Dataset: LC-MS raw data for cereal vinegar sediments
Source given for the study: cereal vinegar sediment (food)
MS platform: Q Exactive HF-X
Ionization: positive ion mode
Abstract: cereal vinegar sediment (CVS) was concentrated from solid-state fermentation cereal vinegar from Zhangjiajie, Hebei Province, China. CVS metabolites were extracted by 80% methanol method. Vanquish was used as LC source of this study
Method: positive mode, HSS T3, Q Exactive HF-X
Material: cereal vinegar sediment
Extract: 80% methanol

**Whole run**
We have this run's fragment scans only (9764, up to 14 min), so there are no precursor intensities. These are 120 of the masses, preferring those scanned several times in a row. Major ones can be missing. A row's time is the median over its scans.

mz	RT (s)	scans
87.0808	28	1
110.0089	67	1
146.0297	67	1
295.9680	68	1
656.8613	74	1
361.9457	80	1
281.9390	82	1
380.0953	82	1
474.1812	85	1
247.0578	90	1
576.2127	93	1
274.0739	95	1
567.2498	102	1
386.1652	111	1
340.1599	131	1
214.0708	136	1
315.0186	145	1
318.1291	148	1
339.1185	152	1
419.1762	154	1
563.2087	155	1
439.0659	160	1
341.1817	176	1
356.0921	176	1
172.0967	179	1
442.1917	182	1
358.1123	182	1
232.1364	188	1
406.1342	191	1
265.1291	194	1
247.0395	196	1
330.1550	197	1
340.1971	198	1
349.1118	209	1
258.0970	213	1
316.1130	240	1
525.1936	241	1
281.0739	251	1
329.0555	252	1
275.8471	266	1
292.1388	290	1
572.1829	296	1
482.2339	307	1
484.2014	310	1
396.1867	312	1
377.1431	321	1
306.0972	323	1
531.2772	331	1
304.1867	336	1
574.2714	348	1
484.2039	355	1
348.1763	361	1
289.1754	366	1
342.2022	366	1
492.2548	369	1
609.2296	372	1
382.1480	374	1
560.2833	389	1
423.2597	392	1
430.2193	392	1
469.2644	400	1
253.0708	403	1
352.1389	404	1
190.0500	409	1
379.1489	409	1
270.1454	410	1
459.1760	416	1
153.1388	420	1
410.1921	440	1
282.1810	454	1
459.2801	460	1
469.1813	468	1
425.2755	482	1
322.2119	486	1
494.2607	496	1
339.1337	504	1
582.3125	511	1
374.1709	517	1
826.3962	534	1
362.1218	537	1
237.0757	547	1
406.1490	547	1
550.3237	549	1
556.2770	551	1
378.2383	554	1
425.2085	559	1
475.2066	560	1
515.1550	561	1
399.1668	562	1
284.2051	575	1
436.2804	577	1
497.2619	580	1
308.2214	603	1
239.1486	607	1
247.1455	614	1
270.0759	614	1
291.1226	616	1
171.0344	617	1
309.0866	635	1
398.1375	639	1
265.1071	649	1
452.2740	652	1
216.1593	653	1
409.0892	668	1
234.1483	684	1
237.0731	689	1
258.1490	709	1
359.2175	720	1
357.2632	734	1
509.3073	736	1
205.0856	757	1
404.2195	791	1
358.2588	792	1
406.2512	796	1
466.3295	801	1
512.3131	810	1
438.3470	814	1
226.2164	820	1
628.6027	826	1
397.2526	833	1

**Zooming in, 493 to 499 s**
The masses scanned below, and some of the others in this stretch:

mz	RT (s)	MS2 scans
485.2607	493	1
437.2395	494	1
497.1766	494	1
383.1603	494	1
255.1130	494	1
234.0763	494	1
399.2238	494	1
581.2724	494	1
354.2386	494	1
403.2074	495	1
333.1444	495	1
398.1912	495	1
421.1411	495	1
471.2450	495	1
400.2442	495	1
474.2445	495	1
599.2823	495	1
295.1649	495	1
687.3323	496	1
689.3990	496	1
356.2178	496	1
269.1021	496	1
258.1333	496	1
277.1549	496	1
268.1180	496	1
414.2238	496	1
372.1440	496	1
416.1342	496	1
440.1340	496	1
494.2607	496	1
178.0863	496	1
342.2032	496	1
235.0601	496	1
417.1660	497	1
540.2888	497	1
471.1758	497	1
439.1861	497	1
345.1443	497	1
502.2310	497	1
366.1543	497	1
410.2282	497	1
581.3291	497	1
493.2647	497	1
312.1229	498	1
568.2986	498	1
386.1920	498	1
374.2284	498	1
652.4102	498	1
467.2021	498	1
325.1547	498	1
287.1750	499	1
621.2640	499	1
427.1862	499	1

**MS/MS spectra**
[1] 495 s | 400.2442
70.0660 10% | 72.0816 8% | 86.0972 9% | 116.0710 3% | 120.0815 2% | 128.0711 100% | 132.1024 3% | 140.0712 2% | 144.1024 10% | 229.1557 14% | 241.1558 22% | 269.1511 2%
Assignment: Likely formula C19H33N3O6 ([M+H]+, ion C19H34N3O6+).
Assigned peaks:
70.0660 C4H8N+
72.0816 C4H10N+
86.0972 C5H12N+
128.0711 C6H10NO2+
144.1024 C7H14NO2+
229.1557 C11H21N2O3+ (loss of C8H13NO3)
241.1558 C12H21N2O3+ (loss of C7H13NO3)

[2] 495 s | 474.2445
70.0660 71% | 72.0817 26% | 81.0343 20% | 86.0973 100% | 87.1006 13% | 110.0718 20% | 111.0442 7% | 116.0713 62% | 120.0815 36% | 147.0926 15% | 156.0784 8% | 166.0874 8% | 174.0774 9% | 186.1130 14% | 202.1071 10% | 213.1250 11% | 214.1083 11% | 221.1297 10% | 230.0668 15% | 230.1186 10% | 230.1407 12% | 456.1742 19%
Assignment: Fragments with one fitting formula: 166.0874 C9H12NO2+, 147.0926 C9H11N2+, 120.0815 C8H10N+, 116.0713 C5H10NO2+, 111.0442 C6H7O2+, 110.0718 C5H8N3+, 86.0973 C5H12N+, 81.0343 C5H5O+, 70.0660 C4H8N+. Often a marker: 120.0815 (phenylalanine immonium), 110.0718 (histidine immonium), 86.0973 (leucine or isoleucine immonium); isomers are possible. Candidate ion formulas, none certain: C21H36N3O9+, score 0.39.

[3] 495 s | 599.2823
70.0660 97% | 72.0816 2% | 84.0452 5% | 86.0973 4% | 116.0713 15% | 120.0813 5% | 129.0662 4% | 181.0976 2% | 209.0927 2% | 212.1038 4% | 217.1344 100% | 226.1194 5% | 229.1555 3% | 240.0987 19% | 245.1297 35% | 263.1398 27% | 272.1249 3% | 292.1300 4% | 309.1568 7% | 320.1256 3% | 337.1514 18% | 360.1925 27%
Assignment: Best ion formula, uncertain: C29H39N6O8+.
Assigned peaks:
70.0660 C4H8N+
84.0452 C4H6NO+
86.0973 C5H12N+
116.0713 C5H10NO2+
120.0813 C8H10N+
129.0662 C5H9N2O2+
217.1344 C13H17N2O+
226.1194 C10H16N3O3+
240.0987 C10H14N3O4+
245.1297 C14H17N2O2+
263.1398 C14H19N2O3+
292.1300 C14H18N3O4+
337.1514 C15H21N4O5+
360.1925 C19H26N3O4+

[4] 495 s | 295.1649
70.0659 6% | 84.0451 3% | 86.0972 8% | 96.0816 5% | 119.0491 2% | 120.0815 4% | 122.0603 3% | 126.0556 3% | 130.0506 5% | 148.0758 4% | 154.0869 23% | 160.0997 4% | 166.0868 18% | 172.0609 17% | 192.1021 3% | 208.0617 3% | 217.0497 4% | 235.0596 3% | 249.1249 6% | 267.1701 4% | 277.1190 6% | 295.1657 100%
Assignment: The ion is C15H23N2O4+. Class: Carboxylic acids and derivatives.
Assigned peaks:
70.0659 C4H8N+
84.0451 C4H6NO+
86.0972 C5H12N+
96.0816 C6H10N+ (loss of C9H13NO4)
119.0491 C8H7O+ (loss of C7H16N2O3)
120.0815 C8H10N+ (loss of C7H13NO4)
122.0603 C7H8NO+ (loss of C8H15NO3)
126.0556 C6H8NO2+ (loss of C9H15NO2)
130.0506 C5H8NO3+ (loss of C10H15NO)
148.0758 C9H10NO+ (loss of C6H13NO3)
154.0869 C8H12NO2+ (loss of C7H11NO2)
160.0997 C10H12N2+•
166.0868 C9H12NO2+ (loss of C6H11NO2)
172.0609 C7H10NO4+ (loss of C8H13N)
192.1021 C11H14NO2+ (loss of C4H9NO2)
208.0617 C10H10NO4+ (loss of C5H13N)
249.1249 C13H17N2O3+ (loss of C2H6O)
295.1657 C15H23N2O4+ precursor

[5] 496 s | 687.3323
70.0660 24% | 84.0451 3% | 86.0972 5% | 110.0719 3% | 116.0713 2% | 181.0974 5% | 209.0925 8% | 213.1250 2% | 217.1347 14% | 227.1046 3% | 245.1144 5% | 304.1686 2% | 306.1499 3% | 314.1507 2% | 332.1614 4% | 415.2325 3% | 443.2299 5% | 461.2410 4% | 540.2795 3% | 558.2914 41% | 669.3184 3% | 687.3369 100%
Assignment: Likely formula C31H48N6O10 ([M+Na]+, ion C31H48N6NaO10+). This ion alone may not settle the call.
Assigned peaks:
70.0660 C4H8N+
84.0451 C4H6NO+
86.0972 C5H12N+
110.0719 C5H8N3+
116.0713 C5H10NO2+
181.0974 C9H13N2O2+
209.0925 C10H13N2O3+
217.1347 C13H17N2O+
245.1144 C10H17N2O5+
304.1686 C19H23NNaO+
306.1499 C20H20NO2+
314.1507 C17H20N3O3+
332.1614 C17H22N3O4+
540.2795 C25H43NNaO10+ (loss of C6H5N5)
558.2914 C26H41N5NaO7+ (loss of C5H7NO3)
687.3369 C31H48N6NaO10+ precursor

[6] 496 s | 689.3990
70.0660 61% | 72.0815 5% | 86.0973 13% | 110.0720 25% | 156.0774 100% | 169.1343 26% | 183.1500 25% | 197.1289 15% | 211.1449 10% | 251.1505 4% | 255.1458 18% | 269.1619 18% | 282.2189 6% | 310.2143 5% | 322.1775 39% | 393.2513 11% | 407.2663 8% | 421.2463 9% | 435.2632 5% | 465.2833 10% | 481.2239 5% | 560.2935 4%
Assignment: Fragments with one fitting formula: 169.1343 C9H17N2O+, 156.0774 C6H10N3O2+, 110.0720 C5H8N3+, 86.0973 C5H12N+, 70.0660 C4H8N+. Often a marker: 110.0720 (histidine immonium), 70.0660 (proline immonium); isomers are possible.

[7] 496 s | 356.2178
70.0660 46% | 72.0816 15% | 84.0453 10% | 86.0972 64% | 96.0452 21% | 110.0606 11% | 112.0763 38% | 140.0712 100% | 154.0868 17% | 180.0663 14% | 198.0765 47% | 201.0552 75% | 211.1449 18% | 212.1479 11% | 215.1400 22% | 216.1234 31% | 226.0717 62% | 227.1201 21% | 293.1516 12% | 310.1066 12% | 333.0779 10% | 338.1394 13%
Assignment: Likely formula C17H29N3O5 ([M+H]+, ion C17H30N3O5+).
Assigned peaks:
70.0660 C4H8N+
72.0816 C4H10N+
84.0453 C4H6NO+
86.0972 C5H12N+
96.0452 C5H6NO+
110.0606 C6H8NO+
112.0763 C6H10NO+
140.0712 C7H10NO2+
154.0868 C8H12NO2+
180.0663 C9H10NO3+ (loss of C8H20N2O2)
198.0765 C9H12NO4+ (loss of C8H18N2O)
211.1449 C11H19N2O2+ (loss of C6H11NO3)
215.1400 C10H19N2O3+ (loss of C7H11NO2)
216.1234 C10H18NO4+ (loss of C7H12N2O)
226.0717 C10H12NO5+ (loss of C7H18N2)
293.1516 C15H21N2O4+

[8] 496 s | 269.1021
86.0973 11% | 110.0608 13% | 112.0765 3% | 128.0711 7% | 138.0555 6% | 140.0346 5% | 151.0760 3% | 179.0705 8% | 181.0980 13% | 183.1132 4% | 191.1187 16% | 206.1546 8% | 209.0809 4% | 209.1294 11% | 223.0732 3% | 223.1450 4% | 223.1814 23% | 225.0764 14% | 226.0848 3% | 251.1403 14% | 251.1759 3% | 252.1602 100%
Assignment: Fragments with one fitting formula: 138.0555 C7H8NO2+, 128.0711 C6H10NO2+, 110.0608 C6H8NO+, 86.0973 C5H12N+.

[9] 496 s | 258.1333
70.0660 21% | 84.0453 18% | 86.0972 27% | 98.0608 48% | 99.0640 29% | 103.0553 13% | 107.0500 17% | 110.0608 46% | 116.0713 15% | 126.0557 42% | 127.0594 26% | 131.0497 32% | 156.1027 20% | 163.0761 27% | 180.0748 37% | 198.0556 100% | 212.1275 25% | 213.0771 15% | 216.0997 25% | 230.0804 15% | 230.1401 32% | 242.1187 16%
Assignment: Best ion formula, uncertain: C12H20NO5+.
Assigned peaks:
70.0660 C4H8N+ (loss of C8H12O5)
84.0453 C4H6NO+ (loss of C8H14O4)
86.0972 C5H12N+ (loss of C7H8O5)
98.0608 C5H8NO+ (loss of C7H12O4)
103.0553 C8H7+
107.0500 C7H7O+ (loss of C5H13NO4)
110.0608 C6H8NO+ (loss of C6H12O4)
116.0713 C5H10NO2+ (loss of C7H10O3)
126.0557 C6H8NO2+ (loss of C6H12O3)
131.0497 C9H7O+
156.1027 C8H14NO2+ (loss of C4H6O3)
163.0761 C10H11O2+
213.0771 C10H13O5+ (loss of C2H7N)
230.1401 C11H20NO4+ (loss of CO)

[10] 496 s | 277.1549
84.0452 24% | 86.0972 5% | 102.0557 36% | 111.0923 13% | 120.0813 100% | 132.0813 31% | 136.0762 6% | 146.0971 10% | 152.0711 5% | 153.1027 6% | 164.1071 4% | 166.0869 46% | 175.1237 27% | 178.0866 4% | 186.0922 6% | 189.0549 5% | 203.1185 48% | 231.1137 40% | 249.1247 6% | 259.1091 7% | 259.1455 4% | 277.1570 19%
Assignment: Best ion formula, uncertain: C15H21N2O3+. Class: Carboxylic acids and derivatives.
Assigned peaks:
84.0452 C4H6NO+ (loss of C11H15NO2)
86.0972 C5H12N+ (loss of C10H9NO3)
102.0557 C4H8NO2+ (loss of C11H13NO)
111.0923 C6H11N2+ (loss of C9H10O3)
120.0813 C8H10N+ (loss of C7H11NO3)
132.0813 C9H10N+ (loss of C6H11NO3)
136.0762 C8H10NO+ (loss of C7H11NO2)
146.0971 C10H12N+ (loss of C5H9NO3)
152.0711 C8H10NO2+ (loss of C7H11NO)
153.1027 C8H13N2O+ (loss of C7H8O2)
164.1071 C10H14NO+ (loss of C5H7NO2)
166.0869 C9H12NO2+ (loss of C6H9NO)
175.1237 C11H15N2+ (loss of C4H6O3)
178.0866 C10H12NO2+ (loss of C5H9NO)
186.0922 C12H12NO+ (loss of C3H9NO2)
189.0549 C11H9O3+ (loss of C4H12N2)
203.1185 C12H15N2O+ (loss of C3H6O2)
231.1137 C13H15N2O2+ (loss of C2H6O)
249.1247 C13H17N2O3+ (loss of C2H4)
259.1455 C15H19N2O2+ (loss of H2O)
277.1570 C15H21N2O3+ precursor

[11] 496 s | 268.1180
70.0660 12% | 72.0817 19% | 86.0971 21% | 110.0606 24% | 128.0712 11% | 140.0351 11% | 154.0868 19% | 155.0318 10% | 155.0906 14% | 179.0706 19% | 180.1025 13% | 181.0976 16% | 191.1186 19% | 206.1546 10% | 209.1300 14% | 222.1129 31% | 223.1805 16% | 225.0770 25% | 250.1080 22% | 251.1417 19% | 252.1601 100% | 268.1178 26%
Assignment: Likely formula C13H17NO5 ([M+H]+, ion C13H18NO5+).
Assigned peaks:
70.0660 C4H8N+ (loss of C9H10O5)
72.0817 C4H10N+ (loss of C9H8O5)
86.0971 C5H12N+ (loss of C8H6O5)
110.0606 C6H8NO+ (loss of C7H10O4)
128.0712 C6H10NO2+ (loss of C7H8O3)
140.0351 C6H6NO3+ (loss of C7H12O2)
154.0868 C8H12NO2+ (loss of C5H6O3)
179.0706 C10H11O3+ (loss of C3H7NO2)
180.1025 C10H14NO2+ (loss of C3H4O3)
222.1129 C12H16NO3+ (loss of CH2O2)
225.0770 C11H13O5+ (loss of C2H5N)
250.1080 C13H16NO4+ (loss of H2O)
268.1178 C13H18NO5+ precursor

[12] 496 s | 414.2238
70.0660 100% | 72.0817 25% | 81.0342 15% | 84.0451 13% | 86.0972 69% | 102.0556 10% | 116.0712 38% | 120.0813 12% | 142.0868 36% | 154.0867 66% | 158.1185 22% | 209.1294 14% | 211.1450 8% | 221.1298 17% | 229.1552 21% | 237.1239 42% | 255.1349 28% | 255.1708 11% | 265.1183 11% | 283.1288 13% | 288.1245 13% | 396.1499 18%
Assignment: Fragments with one fitting formula: 158.1185 C8H16NO2+, 154.0867 C8H12NO2+, 142.0868 C7H12NO2+, 120.0813 C8H10N+, 116.0712 C5H10NO2+, 102.0556 C4H8NO2+, 86.0972 C5H12N+, 84.0451 C4H6NO+, 81.0342 C5H5O+, 72.0817 C4H10N+, 70.0660 C4H8N+. Often a marker: 86.0972 (leucine or isoleucine immonium), 70.0660 (proline immonium); isomers are possible. Candidate ion formulas, none certain: C19H32N3O7+, score 0.42.

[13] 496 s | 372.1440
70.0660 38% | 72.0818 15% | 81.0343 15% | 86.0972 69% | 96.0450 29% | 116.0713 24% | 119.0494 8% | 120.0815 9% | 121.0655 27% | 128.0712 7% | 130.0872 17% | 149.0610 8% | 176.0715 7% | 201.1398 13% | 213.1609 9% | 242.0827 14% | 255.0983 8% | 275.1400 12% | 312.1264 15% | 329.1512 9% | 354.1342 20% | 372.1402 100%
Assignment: Precursor loses H2O to 354.1342. Fragments with one fitting formula: 130.0872 C6H12NO2+, 128.0712 C6H10NO2+, 121.0655 C8H9O+, 120.0815 C8H10N+, 116.0713 C5H10NO2+, 96.0450 C5H6NO+, 86.0972 C5H12N+, 81.0343 C5H5O+, 70.0660 C4H8N+. Often a marker: 86.0972 (leucine or isoleucine immonium), 70.0660 (proline immonium); isomers are possible.

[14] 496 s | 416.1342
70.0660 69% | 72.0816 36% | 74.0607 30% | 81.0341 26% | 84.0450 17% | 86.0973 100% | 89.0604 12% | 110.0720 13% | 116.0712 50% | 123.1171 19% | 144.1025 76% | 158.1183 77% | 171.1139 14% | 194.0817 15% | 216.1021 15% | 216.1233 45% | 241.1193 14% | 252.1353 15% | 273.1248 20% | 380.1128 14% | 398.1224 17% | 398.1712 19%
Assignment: Fragments with one fitting formula: 171.1139 C8H15N2O2+, 158.1183 C8H16NO2+, 144.1025 C7H14NO2+, 123.1171 C9H15+, 116.0712 C5H10NO2+, 110.0720 C5H8N3+, 89.0604 C4H9O2+, 86.0973 C5H12N+, 84.0450 C4H6NO+, 81.0341 C5H5O+, 74.0607 C3H8NO+, 72.0816 C4H10N+, 70.0660 C4H8N+. Often a marker: 86.0973 (leucine or isoleucine immonium), 84.0450 (glutamate or glutamine fragment), 70.0660 (proline immonium); isomers are possible.

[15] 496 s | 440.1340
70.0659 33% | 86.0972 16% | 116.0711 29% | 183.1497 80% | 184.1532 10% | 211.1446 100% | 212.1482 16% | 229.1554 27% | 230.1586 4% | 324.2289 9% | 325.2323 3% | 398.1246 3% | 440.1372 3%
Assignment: Fragments with one fitting formula: 116.0711 C5H10NO2+, 86.0972 C5H12N+, 70.0659 C4H8N+. Often a marker: 86.0972 (leucine or isoleucine immonium), 70.0659 (proline immonium); isomers are possible. Candidate ion formulas, none certain: C15H26N3O10S+, score 0.10.

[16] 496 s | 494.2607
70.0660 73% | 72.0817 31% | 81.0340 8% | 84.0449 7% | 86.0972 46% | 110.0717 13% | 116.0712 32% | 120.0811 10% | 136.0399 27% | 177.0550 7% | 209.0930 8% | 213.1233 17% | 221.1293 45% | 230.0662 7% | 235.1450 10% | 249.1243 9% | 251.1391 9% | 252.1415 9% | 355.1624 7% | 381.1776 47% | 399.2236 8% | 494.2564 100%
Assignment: Fragments with one fitting formula: 120.0811 C8H10N+, 116.0712 C5H10NO2+, 110.0717 C5H8N3+, 86.0972 C5H12N+, 84.0449 C4H6NO+, 81.0340 C5H5O+, 70.0660 C4H8N+. Often a marker: 110.0717 (histidine immonium), 86.0972 (leucine or isoleucine immonium), 70.0660 (proline immonium); isomers are possible. Candidate ion formulas, none certain: C23H36N5O7+, score 0.13.

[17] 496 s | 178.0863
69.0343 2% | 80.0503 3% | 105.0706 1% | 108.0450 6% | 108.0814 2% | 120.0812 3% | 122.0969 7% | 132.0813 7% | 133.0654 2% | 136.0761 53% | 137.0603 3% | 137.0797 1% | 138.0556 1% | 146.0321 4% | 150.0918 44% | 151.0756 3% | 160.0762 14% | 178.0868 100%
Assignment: The ion is C10H12NO2+. Possibly formed in the source.
Assigned peaks:
80.0503 C5H6N+ (loss of C5H6O2)
108.0450 C6H6NO+ (loss of C4H6O)
120.0812 C8H10N+ (loss of C2H2O2)
122.0969 C8H12N+ (loss of C2O2)
132.0813 C9H10N+ (loss of CH2O2)
133.0654 C9H9O+ (loss of CH3NO)
136.0761 C8H10NO+ (loss of C2H2O)
137.0603 C8H9O2+ (loss of C2H3N)
150.0918 C9H12NO+ (loss of CO)
151.0756 C9H11O2+ (loss of HCN)
160.0762 C10H10NO+ (loss of H2O)
178.0868 C10H12NO2+ precursor

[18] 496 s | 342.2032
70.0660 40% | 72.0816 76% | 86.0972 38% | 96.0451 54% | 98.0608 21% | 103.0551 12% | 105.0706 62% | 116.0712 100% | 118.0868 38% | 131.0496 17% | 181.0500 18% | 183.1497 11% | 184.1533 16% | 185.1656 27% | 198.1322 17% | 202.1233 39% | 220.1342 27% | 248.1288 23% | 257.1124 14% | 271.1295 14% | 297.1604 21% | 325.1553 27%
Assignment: Fragments with one fitting formula: 118.0868 C5H12NO2+, 116.0712 C5H10NO2+, 105.0706 C8H9+, 103.0551 C8H7+, 98.0608 C5H8NO+, 96.0451 C5H6NO+, 86.0972 C5H12N+, 72.0816 C4H10N+, 70.0660 C4H8N+. Often a marker: 86.0972 (leucine or isoleucine immonium), 70.0660 (proline immonium); isomers are possible.

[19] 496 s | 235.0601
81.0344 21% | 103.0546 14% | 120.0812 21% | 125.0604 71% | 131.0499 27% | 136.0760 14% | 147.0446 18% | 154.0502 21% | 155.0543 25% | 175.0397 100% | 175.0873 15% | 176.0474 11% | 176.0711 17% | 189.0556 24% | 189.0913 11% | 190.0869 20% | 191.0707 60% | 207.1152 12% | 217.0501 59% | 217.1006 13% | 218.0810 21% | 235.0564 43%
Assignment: Precursor loses H2O to 217.0501, CO2 to 191.0707, CH2O2 to 189.0556, C2H4O2 to 175.0397. Candidate ion formulas, none certain: C12H11O5+, score 0.97. If right, neutral C12H10O5, [M+H]+. Assuming C12H11O5+: peaks explained: 217.0501 C12H9O4+, 191.0707 C11H11O3+, 189.0556 C11H9O3+, 175.0397 C10H7O3+, 147.0446 C9H7O2+, 131.0499 C9H7O+, 103.0546 C8H7+, 81.0344 C5H5O+.

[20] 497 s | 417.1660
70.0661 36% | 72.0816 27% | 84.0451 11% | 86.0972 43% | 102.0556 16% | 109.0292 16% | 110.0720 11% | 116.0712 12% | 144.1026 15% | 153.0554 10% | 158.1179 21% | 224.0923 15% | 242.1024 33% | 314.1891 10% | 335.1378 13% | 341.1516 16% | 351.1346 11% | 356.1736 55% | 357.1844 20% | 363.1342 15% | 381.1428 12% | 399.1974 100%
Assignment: Fragments with one fitting formula: 158.1179 C8H16NO2+, 153.0554 C8H9O3+, 144.1026 C7H14NO2+, 116.0712 C5H10NO2+, 110.0720 C5H8N3+, 109.0292 C6H5O2+, 102.0556 C4H8NO2+, 86.0972 C5H12N+, 84.0451 C4H6NO+, 72.0816 C4H10N+. Often a marker: 86.0972 (leucine or isoleucine immonium); isomers are possible.

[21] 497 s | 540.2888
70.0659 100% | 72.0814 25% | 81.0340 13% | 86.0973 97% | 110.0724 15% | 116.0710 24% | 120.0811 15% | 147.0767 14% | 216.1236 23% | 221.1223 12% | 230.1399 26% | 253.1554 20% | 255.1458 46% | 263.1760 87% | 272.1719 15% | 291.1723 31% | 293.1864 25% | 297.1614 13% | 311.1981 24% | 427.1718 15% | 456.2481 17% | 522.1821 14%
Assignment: Fragments with one fitting formula: 147.0767 C5H11N2O3+, 120.0811 C8H10N+, 116.0710 C5H10NO2+, 86.0973 C5H12N+, 81.0340 C5H5O+, 72.0814 C4H10N+, 70.0659 C4H8N+. Often a marker: 86.0973 (leucine or isoleucine immonium), 70.0659 (proline immonium); isomers are possible.

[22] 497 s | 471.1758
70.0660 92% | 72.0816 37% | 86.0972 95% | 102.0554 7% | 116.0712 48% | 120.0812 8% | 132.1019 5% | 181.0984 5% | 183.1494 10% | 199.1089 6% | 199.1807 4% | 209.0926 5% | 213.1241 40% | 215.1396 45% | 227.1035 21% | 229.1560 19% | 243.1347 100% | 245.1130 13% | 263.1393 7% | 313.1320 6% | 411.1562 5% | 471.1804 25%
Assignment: Candidate ion formulas, none certain: C24H27N2O8+, score 0.73. Assuming C24H27N2O8+: assigned product ions: 411.1562 C22H23N2O6+, 263.1393 C14H19N2O3+, 243.1347 C11H19N2O4+, 227.1035 C10H15N2O4+, 215.1396 C10H19N2O3+, 213.1241 C10H17N2O3+, 209.0926 C10H13N2O3+, 199.1089 C9H15N2O3+, 183.1494 C10H19N2O+, 181.0984 C9H13N2O2+, 132.1019 C6H14NO2+, 120.0812 C8H10N+, 116.0712 C5H10NO2+, 102.0554 C4H8NO2+, 86.0972 C5H12N+, 72.0816 C4H10N+, 70.0660 C4H8N+.

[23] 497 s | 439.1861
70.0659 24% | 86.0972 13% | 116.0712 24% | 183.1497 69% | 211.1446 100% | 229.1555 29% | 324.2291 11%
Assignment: Candidate ion formulas, none certain: C24H27N2O6+, score 0.88. If right, neutral C24H26N2O6, [M+H]+. Assuming C24H27N2O6+: peaks explained: 211.1446 C11H19N2O2+, 183.1497 C10H19N2O+, 116.0712 C5H10NO2+, 86.0972 C5H12N+, 70.0659 C4H8N+.

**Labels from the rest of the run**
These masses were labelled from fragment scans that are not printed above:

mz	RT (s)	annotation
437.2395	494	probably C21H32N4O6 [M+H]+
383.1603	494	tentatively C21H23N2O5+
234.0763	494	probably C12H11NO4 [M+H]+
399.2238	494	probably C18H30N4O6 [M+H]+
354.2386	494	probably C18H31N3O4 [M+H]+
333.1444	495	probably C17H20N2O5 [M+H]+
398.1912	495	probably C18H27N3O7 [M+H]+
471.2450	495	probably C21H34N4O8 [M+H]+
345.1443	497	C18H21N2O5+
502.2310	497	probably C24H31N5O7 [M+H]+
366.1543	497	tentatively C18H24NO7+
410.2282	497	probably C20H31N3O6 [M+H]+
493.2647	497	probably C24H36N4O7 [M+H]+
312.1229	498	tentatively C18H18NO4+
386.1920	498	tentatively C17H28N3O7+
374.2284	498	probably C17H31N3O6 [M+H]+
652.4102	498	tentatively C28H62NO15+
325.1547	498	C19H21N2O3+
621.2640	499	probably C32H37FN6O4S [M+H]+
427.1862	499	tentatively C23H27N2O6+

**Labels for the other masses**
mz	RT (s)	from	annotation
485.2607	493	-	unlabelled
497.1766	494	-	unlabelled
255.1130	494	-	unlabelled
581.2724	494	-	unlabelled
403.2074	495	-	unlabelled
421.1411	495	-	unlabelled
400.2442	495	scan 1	probably C19H33N3O6 [M+H]+
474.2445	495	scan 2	unlabelled
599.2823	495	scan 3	tentatively C29H39N6O8+
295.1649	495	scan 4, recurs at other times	C15H23N2O4+ (perhaps background, or a peak's tail)
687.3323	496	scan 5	probably C31H48N6O10 [M+Na]+
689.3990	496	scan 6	unlabelled
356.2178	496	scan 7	probably C17H29N3O5 [M+H]+
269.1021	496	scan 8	unlabelled
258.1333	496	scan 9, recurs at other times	tentatively C12H20NO5+ (perhaps background, or a peak's tail)
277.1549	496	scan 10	tentatively C15H21N2O3+
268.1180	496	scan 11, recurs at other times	probably C13H17NO5 [M+H]+ (perhaps background, or a peak's tail)
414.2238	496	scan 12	unlabelled
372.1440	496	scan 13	unlabelled
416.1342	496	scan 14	unlabelled
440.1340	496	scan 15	unlabelled
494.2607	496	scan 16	unlabelled
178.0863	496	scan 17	C10H12NO2+
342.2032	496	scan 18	unlabelled
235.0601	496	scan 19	unlabelled
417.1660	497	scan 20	unlabelled
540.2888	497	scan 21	unlabelled
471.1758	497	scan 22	unlabelled
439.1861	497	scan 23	unlabelled
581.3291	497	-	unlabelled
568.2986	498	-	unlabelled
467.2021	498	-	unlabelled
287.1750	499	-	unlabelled